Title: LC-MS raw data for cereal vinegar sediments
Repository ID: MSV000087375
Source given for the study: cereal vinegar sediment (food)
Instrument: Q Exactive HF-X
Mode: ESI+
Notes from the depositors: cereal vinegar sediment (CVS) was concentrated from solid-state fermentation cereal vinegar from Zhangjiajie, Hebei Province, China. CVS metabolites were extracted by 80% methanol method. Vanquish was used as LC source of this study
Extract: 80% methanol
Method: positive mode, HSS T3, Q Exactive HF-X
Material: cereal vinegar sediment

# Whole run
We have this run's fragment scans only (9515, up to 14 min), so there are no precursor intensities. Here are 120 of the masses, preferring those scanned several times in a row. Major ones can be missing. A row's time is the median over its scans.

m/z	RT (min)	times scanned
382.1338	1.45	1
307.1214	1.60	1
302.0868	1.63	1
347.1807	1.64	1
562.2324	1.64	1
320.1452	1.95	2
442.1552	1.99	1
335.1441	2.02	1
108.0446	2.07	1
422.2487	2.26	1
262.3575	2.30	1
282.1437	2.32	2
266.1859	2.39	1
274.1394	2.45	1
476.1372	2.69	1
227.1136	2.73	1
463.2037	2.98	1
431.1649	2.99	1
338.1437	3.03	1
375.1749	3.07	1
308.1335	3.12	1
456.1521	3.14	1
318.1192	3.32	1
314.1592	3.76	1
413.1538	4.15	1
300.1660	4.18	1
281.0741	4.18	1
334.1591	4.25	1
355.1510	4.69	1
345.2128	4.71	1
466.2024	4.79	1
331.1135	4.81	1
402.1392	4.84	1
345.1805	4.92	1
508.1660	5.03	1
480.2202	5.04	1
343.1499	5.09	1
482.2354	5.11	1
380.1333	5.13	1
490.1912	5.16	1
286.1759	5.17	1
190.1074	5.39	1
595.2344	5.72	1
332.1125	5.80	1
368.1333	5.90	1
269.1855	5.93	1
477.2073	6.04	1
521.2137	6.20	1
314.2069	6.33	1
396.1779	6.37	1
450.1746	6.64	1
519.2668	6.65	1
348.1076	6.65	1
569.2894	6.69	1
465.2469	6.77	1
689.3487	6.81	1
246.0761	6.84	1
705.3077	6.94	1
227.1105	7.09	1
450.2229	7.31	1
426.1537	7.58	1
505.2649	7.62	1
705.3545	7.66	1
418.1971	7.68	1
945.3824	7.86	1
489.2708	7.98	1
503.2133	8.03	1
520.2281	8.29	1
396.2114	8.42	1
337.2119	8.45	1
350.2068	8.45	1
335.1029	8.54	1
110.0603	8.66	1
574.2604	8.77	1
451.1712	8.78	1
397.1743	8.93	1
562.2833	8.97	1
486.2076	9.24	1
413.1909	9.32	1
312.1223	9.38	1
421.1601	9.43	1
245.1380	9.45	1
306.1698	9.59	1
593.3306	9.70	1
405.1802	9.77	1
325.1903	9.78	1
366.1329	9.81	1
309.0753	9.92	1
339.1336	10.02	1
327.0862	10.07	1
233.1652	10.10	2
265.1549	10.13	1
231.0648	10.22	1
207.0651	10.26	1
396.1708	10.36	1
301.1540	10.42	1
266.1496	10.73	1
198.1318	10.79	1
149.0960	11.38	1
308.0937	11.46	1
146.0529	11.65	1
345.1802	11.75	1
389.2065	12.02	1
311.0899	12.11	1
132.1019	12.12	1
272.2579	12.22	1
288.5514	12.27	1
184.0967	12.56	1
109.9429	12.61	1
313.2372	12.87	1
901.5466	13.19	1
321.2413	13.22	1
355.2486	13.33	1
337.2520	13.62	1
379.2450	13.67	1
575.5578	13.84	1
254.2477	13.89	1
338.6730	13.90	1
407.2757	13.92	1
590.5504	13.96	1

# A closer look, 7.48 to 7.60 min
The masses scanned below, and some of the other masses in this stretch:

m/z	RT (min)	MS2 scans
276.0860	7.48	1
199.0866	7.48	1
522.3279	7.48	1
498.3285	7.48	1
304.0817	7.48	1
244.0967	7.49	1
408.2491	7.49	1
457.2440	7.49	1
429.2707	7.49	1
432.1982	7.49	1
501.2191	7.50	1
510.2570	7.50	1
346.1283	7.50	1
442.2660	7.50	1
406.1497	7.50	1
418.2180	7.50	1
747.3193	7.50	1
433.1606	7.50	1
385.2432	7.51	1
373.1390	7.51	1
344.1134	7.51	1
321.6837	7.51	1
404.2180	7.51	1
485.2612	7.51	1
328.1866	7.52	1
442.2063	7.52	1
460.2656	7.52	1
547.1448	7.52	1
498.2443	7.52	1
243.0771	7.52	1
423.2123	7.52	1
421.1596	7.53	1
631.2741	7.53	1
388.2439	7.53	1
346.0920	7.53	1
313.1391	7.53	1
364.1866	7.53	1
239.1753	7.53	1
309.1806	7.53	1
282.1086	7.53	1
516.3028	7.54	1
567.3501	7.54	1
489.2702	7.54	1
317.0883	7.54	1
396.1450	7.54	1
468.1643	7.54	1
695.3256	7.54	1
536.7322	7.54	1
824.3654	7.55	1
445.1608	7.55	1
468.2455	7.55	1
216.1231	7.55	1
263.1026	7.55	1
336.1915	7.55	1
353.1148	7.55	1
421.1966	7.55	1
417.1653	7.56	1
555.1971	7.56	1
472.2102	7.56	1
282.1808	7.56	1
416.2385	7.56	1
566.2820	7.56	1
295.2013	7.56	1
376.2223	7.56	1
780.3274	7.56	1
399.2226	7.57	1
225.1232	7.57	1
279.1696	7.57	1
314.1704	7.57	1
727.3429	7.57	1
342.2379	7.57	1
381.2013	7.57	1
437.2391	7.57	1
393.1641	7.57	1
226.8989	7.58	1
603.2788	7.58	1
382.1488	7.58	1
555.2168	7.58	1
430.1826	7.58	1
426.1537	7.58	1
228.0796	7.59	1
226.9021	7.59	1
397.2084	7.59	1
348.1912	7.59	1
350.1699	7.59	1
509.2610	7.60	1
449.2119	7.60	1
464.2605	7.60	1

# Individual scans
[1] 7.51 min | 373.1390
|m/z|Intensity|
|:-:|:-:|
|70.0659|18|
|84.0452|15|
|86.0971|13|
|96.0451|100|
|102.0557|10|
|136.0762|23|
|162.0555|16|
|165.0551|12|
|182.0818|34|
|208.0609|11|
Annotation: Tentative composition C19H21N2O6+. Estimated probability 0.56.
Peak assignments:
  m/z 208.0609 C10H10NO4+
  m/z 182.0818 C9H12NO3+
  m/z 165.0551 C9H9O3+
  m/z 162.0555 C9H8NO2+
  m/z 136.0762 C8H10NO+
  m/z 102.0557 C4H8NO2+
  m/z 96.0451 C5H6NO+
  m/z 86.0971 C5H12N+
  m/z 84.0452 C4H6NO+
  m/z 70.0659 C4H8N+

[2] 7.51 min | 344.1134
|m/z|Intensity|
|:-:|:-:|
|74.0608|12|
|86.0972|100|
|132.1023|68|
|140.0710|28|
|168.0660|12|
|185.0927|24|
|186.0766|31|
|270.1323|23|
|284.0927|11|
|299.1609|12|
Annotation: Precursor loses C2H4O2 to 284.0927. Small ions: 168.0660 C8H10NO3+, 140.0710 C7H10NO2+, 132.1023 C6H14NO2+, 86.0972 C5H12N+, 74.0608 C3H8NO+. Candidate ion formulas, none certain: C16H20ClN3NaO2+, score 0.09.

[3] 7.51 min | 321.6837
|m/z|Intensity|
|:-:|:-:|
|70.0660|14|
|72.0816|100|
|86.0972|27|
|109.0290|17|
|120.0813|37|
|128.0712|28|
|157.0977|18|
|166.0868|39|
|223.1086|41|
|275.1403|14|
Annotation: Small ions: 120.0813 C8H10N+, 109.0290 C6H5O2+, 86.0972 C5H12N+, 72.0816 C4H10N+, 70.0660 C4H8N+.

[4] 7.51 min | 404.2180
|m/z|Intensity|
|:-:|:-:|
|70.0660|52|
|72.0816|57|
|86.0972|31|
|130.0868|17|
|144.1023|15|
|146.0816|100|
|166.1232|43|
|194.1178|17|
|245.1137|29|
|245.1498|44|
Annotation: Candidate ion formulas, none certain: C21H30N3O5+, score 0.60. Top candidate: [M+H]+ of C21H29N3O5. Under C21H30N3O5+: assigned product ions: 245.1498 C11H21N2O4+, 245.1137 C10H17N2O5+, 194.1178 C11H16NO2+, 166.1232 C10H16NO+, 146.0816 C6H12NO3+, 144.1023 C7H14NO2+, 130.0868 C6H12NO2+, 86.0972 C5H12N+, 72.0816 C4H10N+, 70.0660 C4H8N+.

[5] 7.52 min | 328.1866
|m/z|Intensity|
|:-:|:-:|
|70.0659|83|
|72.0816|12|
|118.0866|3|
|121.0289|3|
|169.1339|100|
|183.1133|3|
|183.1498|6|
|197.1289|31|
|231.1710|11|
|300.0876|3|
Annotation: Likely formula C15H25N3O5 ([M+H]+, ion C15H26N3O5+). Estimated probability 0.94.
Peak assignments:
  m/z 231.1710 C11H23N2O3+ loss of C4H3NO2
  m/z 197.1289 C10H17N2O2+
  m/z 183.1498 C10H19N2O+
  m/z 169.1339 C9H17N2O+
  m/z 72.0816 C4H10N+
  m/z 70.0659 C4H8N+

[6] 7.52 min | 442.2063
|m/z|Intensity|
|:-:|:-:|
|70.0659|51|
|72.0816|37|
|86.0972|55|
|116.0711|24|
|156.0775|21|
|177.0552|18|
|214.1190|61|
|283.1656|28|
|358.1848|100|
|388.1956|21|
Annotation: Small ions: 156.0775 C6H10N3O2+, 116.0711 C5H10NO2+, 86.0972 C5H12N+, 72.0816 C4H10N+, 70.0659 C4H8N+.

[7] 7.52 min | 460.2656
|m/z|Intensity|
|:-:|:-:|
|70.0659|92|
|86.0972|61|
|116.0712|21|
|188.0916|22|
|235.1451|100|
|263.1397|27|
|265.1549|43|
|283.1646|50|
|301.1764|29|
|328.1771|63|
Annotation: Small ions: 116.0712 C5H10NO2+, 86.0972 C5H12N+, 70.0659 C4H8N+.

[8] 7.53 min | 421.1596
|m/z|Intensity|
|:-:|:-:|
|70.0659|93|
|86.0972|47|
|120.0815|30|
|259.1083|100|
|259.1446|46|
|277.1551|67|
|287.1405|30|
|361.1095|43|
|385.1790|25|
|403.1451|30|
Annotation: Precursor loses C6H10O5 to 259.1083. Small ions: 120.0815 C8H10N+, 86.0972 C5H12N+, 70.0659 C4H8N+.

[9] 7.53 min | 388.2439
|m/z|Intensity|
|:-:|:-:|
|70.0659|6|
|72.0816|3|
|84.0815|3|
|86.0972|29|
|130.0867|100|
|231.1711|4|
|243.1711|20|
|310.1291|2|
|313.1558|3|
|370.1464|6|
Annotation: Likely formula C18H33N3O6 ([M+H]+, ion C18H34N3O6+). Estimated probability 0.94. Class: Carboxylic acids and derivatives.
Peak assignments:
  m/z 243.1711 C12H23N2O3+
  m/z 231.1711 C11H23N2O3+
  m/z 130.0867 C6H12NO2+
  m/z 86.0972 C5H12N+
  m/z 70.0659 C4H8N+

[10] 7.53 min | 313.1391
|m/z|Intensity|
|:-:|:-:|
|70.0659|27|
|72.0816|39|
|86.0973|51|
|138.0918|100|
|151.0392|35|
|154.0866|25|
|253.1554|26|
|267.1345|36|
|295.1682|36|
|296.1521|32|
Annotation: Composition C14H21N2O6+; not identified further. Estimated probability 0.97.
Peak assignments:
  m/z 267.1345 C13H19N2O4+ loss of CH2O2
  m/z 154.0866 C8H12NO2+
  m/z 151.0392 C8H7O3+
  m/z 138.0918 C8H12NO+
  m/z 86.0973 C5H12N+
  m/z 72.0816 C4H10N+
  m/z 70.0659 C4H8N+

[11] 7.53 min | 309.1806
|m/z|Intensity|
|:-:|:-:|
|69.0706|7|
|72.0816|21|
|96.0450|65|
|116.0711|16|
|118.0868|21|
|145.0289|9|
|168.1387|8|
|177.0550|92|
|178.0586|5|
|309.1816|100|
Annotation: Composition C16H25N2O4+; not identified further. Estimated probability 0.96.
Peak assignments:
  m/z 309.1816 C16H25N2O4+ precursor
  m/z 177.0550 C10H9O3+
  m/z 168.1387 C10H18NO+
  m/z 145.0289 C9H5O2+
  m/z 118.0868 C5H12NO2+
  m/z 116.0711 C5H10NO2+
  m/z 96.0450 C5H6NO+
  m/z 72.0816 C4H10N+
  m/z 69.0706 C5H9+

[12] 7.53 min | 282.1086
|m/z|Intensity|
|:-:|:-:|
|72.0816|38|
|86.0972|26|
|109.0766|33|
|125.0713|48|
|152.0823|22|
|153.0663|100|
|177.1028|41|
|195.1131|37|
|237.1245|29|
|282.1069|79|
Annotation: Precursor loses C5H7NO3 to 153.0663. Candidate ion formulas, none certain: C12H16N3O5+, score 0.76. Top candidate: [M+H]+ of C12H15N3O5. Under C12H16N3O5+: assigned ions: 195.1131 C10H15N2O2+, 177.1028 C10H13N2O+, 153.0663 C7H9N2O2+, 152.0823 C7H10N3O+, 125.0713 C6H9N2O+, 109.0766 C6H9N2+, 86.0972 C5H12N+, 72.0816 C4H10N+.

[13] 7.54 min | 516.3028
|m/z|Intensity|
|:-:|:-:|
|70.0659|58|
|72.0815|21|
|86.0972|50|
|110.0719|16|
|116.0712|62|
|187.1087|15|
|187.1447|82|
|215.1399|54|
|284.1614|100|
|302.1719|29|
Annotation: Likely formula C23H41N5O8 ([M+H]+, ion C23H42N5O8+). Estimated probability 0.98.
Peak assignments:
  m/z 302.1719 C13H24N3O5+
  m/z 284.1614 C13H22N3O4+
  m/z 215.1399 C10H19N2O3+
  m/z 187.1447 C9H19N2O2+
  m/z 187.1087 C8H15N2O3+
  m/z 116.0712 C5H10NO2+
  m/z 110.0719 C5H8N3+
  m/z 86.0972 C5H12N+
  m/z 72.0815 C4H10N+
  m/z 70.0659 C4H8N+

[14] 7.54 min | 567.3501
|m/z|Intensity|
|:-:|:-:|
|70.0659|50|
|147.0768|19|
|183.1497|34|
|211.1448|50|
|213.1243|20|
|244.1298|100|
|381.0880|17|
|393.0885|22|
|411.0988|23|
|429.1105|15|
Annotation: Likely formula C27H46N6O7 ([M+H]+, ion C27H47N6O7+). Estimated probability 1.00.
Peak assignments:
  m/z 244.1298 C10H18N3O4+
  m/z 213.1243 C10H17N2O3+
  m/z 211.1448 C11H19N2O2+
  m/z 183.1497 C10H19N2O+
  m/z 147.0768 C5H11N2O3+
  m/z 70.0659 C4H8N+

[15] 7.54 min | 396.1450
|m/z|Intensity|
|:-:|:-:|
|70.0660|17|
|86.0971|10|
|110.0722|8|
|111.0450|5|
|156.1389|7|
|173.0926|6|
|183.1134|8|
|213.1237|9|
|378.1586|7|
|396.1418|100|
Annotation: Small ions: 173.0926 C7H13N2O3+, 156.1389 C9H18NO+, 111.0450 C6H7O2+, 86.0971 C5H12N+, 70.0660 C4H8N+.

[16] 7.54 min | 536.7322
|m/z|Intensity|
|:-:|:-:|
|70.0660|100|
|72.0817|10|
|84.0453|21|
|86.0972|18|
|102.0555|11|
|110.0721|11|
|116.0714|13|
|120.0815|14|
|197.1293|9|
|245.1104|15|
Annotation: Small ions: 120.0815 C8H10N+, 116.0714 C5H10NO2+, 110.0721 C5H8N3+, 102.0555 C4H8NO2+, 86.0972 C5H12N+, 84.0453 C4H6NO+, 72.0817 C4H10N+, 70.0660 C4H8N+.

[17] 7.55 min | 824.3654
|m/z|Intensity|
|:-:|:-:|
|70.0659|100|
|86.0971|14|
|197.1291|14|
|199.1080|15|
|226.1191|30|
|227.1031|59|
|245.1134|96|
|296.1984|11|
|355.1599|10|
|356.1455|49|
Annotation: Small ions: 86.0971 C5H12N+, 70.0659 C4H8N+.

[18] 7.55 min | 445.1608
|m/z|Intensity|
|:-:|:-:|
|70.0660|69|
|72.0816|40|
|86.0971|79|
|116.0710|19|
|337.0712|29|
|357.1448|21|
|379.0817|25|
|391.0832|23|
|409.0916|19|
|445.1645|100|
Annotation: Small ions: 116.0710 C5H10NO2+, 86.0971 C5H12N+, 72.0816 C4H10N+, 70.0660 C4H8N+.

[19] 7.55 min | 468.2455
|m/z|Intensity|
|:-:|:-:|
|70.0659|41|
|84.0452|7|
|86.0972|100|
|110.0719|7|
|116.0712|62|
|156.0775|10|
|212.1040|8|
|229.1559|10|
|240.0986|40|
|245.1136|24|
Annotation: Likely formula C21H33N5O7 ([M+H]+, ion C21H34N5O7+). This scan alone may not settle the call. Estimated probability 0.80.
Chance of each structure for C21H33N5O7 [M+H]+:
  CC(C)CC(NC(=O)C1CCCN1C(=O)C(CCC(N)=O)NC(=O)C1CCC(=O)N1)C(=O)O 0.15
  CCC(C)C(NC(=O)C1CCCN1C(=O)C(CCC(N)=O)NC(=O)C1CCC(=O)N1)C(=O)O (in silico) 0.04
  other 0.81
Peak assignments:
  m/z 245.1136 C10H17N2O5+
  m/z 240.0986 C10H14N3O4+
  m/z 229.1559 C11H21N2O3+
  m/z 212.1040 C9H14N3O3+
  m/z 156.0775 C6H10N3O2+
  m/z 116.0712 C5H10NO2+
  m/z 110.0719 C5H8N3+
  m/z 86.0972 C5H12N+
  m/z 84.0452 C4H6NO+
  m/z 70.0659 C4H8N+

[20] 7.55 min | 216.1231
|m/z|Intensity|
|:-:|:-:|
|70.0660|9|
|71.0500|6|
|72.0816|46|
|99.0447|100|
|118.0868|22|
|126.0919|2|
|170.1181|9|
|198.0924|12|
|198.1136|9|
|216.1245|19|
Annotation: Tentatively 3-methyl-2-(4-oxopentanoylamino)butanoic acid, CC(=O)CCC(=O)NC(C(=O)O)C(C)C (C10H17NO4, [M+H]+). Estimated probability 0.63.
Chance of each structure for C10H17NO4 [M+H]+:
  3-methyl-2-(4-oxopentanoylamino)butanoic acid, CC(=O)CCC(=O)NC(C(=O)O)C(C)C 0.63
  other 0.37
Peak assignments:
  m/z 216.1245 C10H18NO4+ precursor
  m/z 198.1136 C10H16NO3+ loss of H2O
  m/z 170.1181 C9H16NO2+ loss of CH2O2
  m/z 118.0868 C5H12NO2+ loss of C5H6O2
  m/z 99.0447 C5H7O2+
  m/z 72.0816 C4H10N+
  m/z 71.0500 C4H7O+
  m/z 70.0660 C4H8N+

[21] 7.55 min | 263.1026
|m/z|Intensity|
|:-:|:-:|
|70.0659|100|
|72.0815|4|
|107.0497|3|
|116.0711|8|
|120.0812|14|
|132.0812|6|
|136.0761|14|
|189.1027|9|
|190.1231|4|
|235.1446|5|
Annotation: Likely formula C13H14N2O4 ([M+H]+, ion C13H15N2O4+). Estimated probability 0.82. Class: Carboxylic acids and derivatives.
Peak assignments:
  m/z 189.1027 C11H13N2O+ loss of C2H2O3
  m/z 136.0761 C8H10NO+
  m/z 132.0812 C9H10N+
  m/z 120.0812 C8H10N+
  m/z 116.0711 C5H10NO2+
  m/z 72.0815 C4H10N+
  m/z 70.0659 C4H8N+

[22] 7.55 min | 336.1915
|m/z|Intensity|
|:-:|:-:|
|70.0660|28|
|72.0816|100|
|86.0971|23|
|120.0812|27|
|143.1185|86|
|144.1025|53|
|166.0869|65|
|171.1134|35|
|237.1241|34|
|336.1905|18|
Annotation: Tentatively Ala-Val-Phe, CC(N)C(=O)NC(C(=O)NC(Cc1ccccc1)C(=O)O)C(C)C or a related isomer (C17H25N3O4, [M+H]+). Estimated probability 0.50.
Peak assignments:
  m/z 336.1905 C17H26N3O4+ precursor
  m/z 237.1241 C12H17N2O3+ loss of C5H9NO
  m/z 171.1134 C8H15N2O2+
  m/z 166.0869 C9H12NO2+
  m/z 144.1025 C7H14NO2+
  m/z 143.1185 C7H15N2O+
  m/z 120.0812 C8H10N+
  m/z 86.0971 C5H12N+
  m/z 72.0816 C4H10N+
  m/z 70.0660 C4H8N+

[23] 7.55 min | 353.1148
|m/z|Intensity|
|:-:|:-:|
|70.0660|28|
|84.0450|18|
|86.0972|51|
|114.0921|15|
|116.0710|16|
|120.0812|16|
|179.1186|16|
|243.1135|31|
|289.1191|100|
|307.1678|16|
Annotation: Small ions: 120.0812 C8H10N+, 116.0710 C5H10NO2+, 114.0921 C6H12NO+, 86.0972 C5H12N+, 84.0450 C4H6NO+, 70.0660 C4H8N+.

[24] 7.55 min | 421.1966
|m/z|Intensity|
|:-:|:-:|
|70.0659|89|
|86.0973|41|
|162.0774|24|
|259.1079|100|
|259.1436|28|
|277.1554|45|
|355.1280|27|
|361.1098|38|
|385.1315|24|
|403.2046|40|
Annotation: Small ions: 86.0973 C5H12N+, 70.0659 C4H8N+.

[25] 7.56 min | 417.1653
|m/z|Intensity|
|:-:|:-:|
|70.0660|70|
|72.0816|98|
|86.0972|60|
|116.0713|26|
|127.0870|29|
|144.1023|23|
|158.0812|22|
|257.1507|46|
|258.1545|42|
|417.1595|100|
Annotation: Candidate ion formulas, none certain: C21H25N2O7+, score 0.82. Top candidate: [M+H]+ of C21H24N2O7. Under C21H25N2O7+: assigned product ions: 158.0812 C7H12NO3+, 144.1023 C7H14NO2+, 127.0870 C6H11N2O+, 116.0713 C5H10NO2+, 86.0972 C5H12N+, 72.0816 C4H10N+, 70.0660 C4H8N+.

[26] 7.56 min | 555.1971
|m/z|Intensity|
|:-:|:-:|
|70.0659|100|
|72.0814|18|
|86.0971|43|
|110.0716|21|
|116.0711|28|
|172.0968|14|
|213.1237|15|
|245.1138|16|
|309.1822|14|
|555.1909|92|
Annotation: Small ions: 116.0711 C5H10NO2+, 110.0716 C5H8N3+, 86.0971 C5H12N+, 72.0814 C4H10N+, 70.0659 C4H8N+.

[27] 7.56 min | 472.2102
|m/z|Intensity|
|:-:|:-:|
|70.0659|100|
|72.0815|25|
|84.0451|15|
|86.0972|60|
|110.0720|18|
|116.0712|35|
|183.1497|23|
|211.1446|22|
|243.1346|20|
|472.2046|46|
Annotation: Candidate ion formulas, none certain: C21H34N3O7S+, score 0.54. Top candidate: [M+H]+ of C21H33N3O7S. Under C21H34N3O7S+: assigned product ions: 243.1346 C11H19N2O4+, 211.1446 C11H19N2O2+, 183.1497 C10H19N2O+, 116.0712 C5H10NO2+, 110.0720 C5H8N3+, 86.0972 C5H12N+, 84.0451 C4H6NO+, 72.0815 C4H10N+, 70.0659 C4H8N+.

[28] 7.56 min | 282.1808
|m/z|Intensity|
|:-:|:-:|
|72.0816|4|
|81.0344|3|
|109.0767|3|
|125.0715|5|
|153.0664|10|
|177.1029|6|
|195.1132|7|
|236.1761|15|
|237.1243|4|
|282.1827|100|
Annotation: Likely formula C14H23N3O3 ([M+H]+, ion C14H24N3O3+). Estimated probability 0.84.
Peak assignments:
  m/z 282.1827 C14H24N3O3+ precursor
  m/z 237.1243 C12H17N2O3+ loss of C2H7N
  m/z 236.1761 C13H22N3O+ loss of CH2O2
  m/z 195.1132 C10H15N2O2+ loss of C4H9NO
  m/z 177.1029 C10H13N2O+
  m/z 153.0664 C7H9N2O2+
  m/z 125.0715 C6H9N2O+
  m/z 109.0767 C6H9N2+
  m/z 81.0344 C5H5O+
  m/z 72.0816 C4H10N+

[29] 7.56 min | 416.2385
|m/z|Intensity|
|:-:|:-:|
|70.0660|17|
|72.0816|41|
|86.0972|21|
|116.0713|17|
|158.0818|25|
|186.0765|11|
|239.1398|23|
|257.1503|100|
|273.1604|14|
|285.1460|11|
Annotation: Likely formula C19H33N3O7 ([M+H]+, ion C19H34N3O7+). Estimated probability 0.97.
Peak assignments:
  m/z 285.1460 C13H21N2O5+
  m/z 273.1604 C16H21N2O2+
  m/z 257.1503 C12H21N2O4+
  m/z 239.1398 C12H19N2O3+
  m/z 186.0765 C8H12NO4+
  m/z 158.0818 C7H12NO3+
  m/z 116.0713 C5H10NO2+
  m/z 86.0972 C5H12N+
  m/z 72.0816 C4H10N+
  m/z 70.0660 C4H8N+

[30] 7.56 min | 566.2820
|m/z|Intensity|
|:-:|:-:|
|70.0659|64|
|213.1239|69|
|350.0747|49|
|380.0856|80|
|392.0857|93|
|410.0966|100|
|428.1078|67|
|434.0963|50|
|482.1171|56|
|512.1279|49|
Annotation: Small ions: 70.0659 C4H8N+.

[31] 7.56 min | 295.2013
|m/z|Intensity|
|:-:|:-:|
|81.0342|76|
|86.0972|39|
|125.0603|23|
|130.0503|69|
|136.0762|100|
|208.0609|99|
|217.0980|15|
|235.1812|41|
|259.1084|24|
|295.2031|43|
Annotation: Tentative composition C16H27N2O3+. The call may need more than this one scan. Estimated probability 0.58.
Chance of each structure for C16H26N2O3 [M+H]+:
  O=C(CCc1ccc(O)cc1)NCCCNCCCCO (in silico) 0.11
  other 0.89
Peak assignments:
  m/z 295.2031 C16H27N2O3+ precursor
  m/z 235.1812 C14H23N2O+ loss of C2H4O2
  m/z 136.0762 C8H10NO+
  m/z 130.0503 C5H8NO3+
  m/z 125.0603 C7H9O2+
  m/z 86.0972 C5H12N+
  m/z 81.0342 C5H5O+

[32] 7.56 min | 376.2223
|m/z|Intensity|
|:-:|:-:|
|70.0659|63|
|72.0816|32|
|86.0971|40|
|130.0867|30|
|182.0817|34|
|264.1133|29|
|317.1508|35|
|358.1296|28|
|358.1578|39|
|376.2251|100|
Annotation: Composition C20H30N3O4+; not identified further. This ion alone may not settle the call. Estimated probability 0.91.
Peak assignments:
  m/z 376.2251 C20H30N3O4+ precursor
  m/z 317.1508 C17H21N2O4+ loss of C3H9N
  m/z 182.0817 C9H12NO3+
  m/z 130.0867 C6H12NO2+
  m/z 86.0971 C5H12N+
  m/z 72.0816 C4H10N+
  m/z 70.0659 C4H8N+

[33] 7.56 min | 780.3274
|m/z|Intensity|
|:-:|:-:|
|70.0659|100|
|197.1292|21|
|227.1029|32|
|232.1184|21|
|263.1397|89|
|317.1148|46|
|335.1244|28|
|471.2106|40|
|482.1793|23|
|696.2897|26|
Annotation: Small ions: 70.0659 C4H8N+.

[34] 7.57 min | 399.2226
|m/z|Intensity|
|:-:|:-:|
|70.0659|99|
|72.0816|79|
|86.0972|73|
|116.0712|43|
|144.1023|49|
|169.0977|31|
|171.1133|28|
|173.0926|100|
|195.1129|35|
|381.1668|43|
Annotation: Tentative composition C18H31N4O6+. This scan alone may not settle the call. Estimated probability 0.60.
Peak assignments:
  m/z 195.1129 C10H15N2O2+
  m/z 173.0926 C7H13N2O3+
  m/z 171.1133 C8H15N2O2+
  m/z 169.0977 C8H13N2O2+
  m/z 144.1023 C7H14NO2+
  m/z 116.0712 C5H10NO2+
  m/z 86.0972 C5H12N+
  m/z 72.0816 C4H10N+
  m/z 70.0659 C4H8N+

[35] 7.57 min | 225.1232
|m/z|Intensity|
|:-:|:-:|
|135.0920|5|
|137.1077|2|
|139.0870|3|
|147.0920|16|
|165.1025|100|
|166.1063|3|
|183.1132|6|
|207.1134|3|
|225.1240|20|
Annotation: Likely formula C11H16N2O3 ([M+H]+, ion C11H17N2O3+). Estimated probability 0.94.
Peak assignments:
  m/z 225.1240 C11H17N2O3+ precursor
  m/z 183.1132 C9H15N2O2+ loss of C2H2O
  m/z 165.1025 C9H13N2O+ loss of C2H4O2
  m/z 147.0920 C9H11N2+ loss of C2H6O3
  m/z 135.0920 C8H11N2+ loss of C3H6O3

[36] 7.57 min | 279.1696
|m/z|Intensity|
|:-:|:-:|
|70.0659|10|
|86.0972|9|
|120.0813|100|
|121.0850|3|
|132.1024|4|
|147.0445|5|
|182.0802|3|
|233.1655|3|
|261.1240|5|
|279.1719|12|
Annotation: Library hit: H-Phe-Leu-OH; C15H22N2O3; [M+H]+; CC(C)CC(NC(=O)C(N)Cc1ccccc1)C(=O)O. Could also be Phenylalanylisoleucine (CCC(C)C(NC(=O)C(N)Cc1ccccc1)C(=O)O).
Peak assignments:
  m/z 279.1719 C15H23N2O3+ precursor
  m/z 233.1655 C14H21N2O+ loss of CH2O2
  m/z 132.1024 C6H14NO2+
  m/z 120.0813 C8H10N+
  m/z 86.0972 C5H12N+
  m/z 70.0659 C4H8N+

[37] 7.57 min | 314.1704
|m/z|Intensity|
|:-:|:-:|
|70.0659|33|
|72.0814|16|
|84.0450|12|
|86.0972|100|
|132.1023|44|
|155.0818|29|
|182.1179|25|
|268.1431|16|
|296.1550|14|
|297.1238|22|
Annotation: Likely formula C14H23N3O5 ([M+H]+, ion C14H24N3O5+). This scan alone may not settle the call. Estimated probability 0.77.
Peak assignments:
  m/z 268.1431 C13H20N2O4+•
  m/z 182.1179 C10H16NO2+
  m/z 155.0818 C7H11N2O2+
  m/z 132.1023 C6H14NO2+
  m/z 86.0972 C5H12N+
  m/z 84.0450 C4H6NO+
  m/z 72.0814 C4H10N+
  m/z 70.0659 C4H8N+

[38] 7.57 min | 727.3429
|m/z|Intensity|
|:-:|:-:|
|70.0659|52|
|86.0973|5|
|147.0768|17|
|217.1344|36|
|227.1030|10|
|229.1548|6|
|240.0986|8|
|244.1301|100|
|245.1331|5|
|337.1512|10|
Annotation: Small ions: 147.0768 C5H11N2O3+, 70.0659 C4H8N+.

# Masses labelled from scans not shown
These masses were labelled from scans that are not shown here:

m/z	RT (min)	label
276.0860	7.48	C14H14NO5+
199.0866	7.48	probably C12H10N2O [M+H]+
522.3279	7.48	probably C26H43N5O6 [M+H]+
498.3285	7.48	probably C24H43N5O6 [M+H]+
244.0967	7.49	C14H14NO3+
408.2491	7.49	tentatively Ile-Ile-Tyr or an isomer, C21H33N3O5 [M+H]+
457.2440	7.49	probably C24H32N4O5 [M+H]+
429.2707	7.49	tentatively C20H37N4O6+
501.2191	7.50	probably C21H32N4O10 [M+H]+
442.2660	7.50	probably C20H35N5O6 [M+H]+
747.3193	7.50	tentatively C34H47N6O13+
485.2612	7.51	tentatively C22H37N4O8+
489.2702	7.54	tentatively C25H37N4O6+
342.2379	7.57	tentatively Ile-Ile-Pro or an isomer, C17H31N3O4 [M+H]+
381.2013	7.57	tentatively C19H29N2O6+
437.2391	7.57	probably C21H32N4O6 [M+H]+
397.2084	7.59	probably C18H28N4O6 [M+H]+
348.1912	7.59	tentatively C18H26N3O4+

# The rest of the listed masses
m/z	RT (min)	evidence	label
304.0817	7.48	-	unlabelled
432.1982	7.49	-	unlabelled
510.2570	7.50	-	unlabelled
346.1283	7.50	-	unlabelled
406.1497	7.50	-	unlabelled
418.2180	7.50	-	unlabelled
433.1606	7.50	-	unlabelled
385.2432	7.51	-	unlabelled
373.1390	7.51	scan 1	tentatively C19H21N2O6+
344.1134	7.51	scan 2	unlabelled
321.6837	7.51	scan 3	unlabelled
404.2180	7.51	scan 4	unlabelled
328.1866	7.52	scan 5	probably C15H25N3O5 [M+H]+
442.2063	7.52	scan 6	unlabelled
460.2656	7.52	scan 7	unlabelled
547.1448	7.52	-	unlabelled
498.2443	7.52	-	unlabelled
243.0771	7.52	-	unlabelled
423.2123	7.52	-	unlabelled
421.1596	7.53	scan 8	unlabelled
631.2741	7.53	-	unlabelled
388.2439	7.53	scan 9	probably C18H33N3O6 [M+H]+
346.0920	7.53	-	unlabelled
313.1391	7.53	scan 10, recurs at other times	C14H21N2O6+ (perhaps background, or a peak's tail)
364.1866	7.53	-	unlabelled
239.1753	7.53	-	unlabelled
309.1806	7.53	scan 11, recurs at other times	C16H25N2O4+ (perhaps background, or a peak's tail)
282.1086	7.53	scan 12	unlabelled
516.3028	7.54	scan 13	probably C23H41N5O8 [M+H]+
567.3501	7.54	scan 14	probably C27H46N6O7 [M+H]+
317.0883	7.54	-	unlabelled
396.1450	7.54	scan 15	unlabelled
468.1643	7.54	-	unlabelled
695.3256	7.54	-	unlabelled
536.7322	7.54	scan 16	unlabelled
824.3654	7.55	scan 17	unlabelled
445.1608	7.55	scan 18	unlabelled
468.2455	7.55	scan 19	probably C21H33N5O7 [M+H]+
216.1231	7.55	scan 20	tentatively 3-methyl-2-(4-oxopentanoylamino)butanoic acid, C10H17NO4 [M+H]+
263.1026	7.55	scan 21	probably C13H14N2O4 [M+H]+
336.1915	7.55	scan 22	tentatively Ala-Val-Phe or an isomer, C17H25N3O4 [M+H]+
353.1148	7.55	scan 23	unlabelled
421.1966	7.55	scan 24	unlabelled
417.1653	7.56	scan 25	unlabelled
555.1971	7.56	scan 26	unlabelled
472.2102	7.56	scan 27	unlabelled
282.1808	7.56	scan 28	probably C14H23N3O3 [M+H]+
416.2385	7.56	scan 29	probably C19H33N3O7 [M+H]+
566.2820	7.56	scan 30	unlabelled
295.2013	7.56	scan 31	tentatively C16H27N2O3+
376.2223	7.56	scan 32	probably C20H30N3O4+
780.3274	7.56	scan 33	unlabelled
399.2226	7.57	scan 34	tentatively C18H31N4O6+
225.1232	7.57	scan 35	probably C11H16N2O3 [M+H]+
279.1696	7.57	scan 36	putatively H-Phe-Leu-OH or an isomer, C15H22N2O3 [M+H]+
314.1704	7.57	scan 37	probably C14H23N3O5 [M+H]+
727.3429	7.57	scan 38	unlabelled
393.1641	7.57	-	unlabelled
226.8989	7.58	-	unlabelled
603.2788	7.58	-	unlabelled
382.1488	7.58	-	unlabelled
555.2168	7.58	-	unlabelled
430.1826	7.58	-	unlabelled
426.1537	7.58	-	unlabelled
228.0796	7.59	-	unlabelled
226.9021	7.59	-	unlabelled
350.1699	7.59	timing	probably [M+Na]+ of the molecule that gives 328.1866 (C15H25N3O5)
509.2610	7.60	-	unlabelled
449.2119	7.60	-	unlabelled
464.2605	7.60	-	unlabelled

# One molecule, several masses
- At 7.52 min, 2 masses probably come from one molecule, C15H25N3O5: 328.1866 [M+H]+ and 350.1699 [M+Na]+.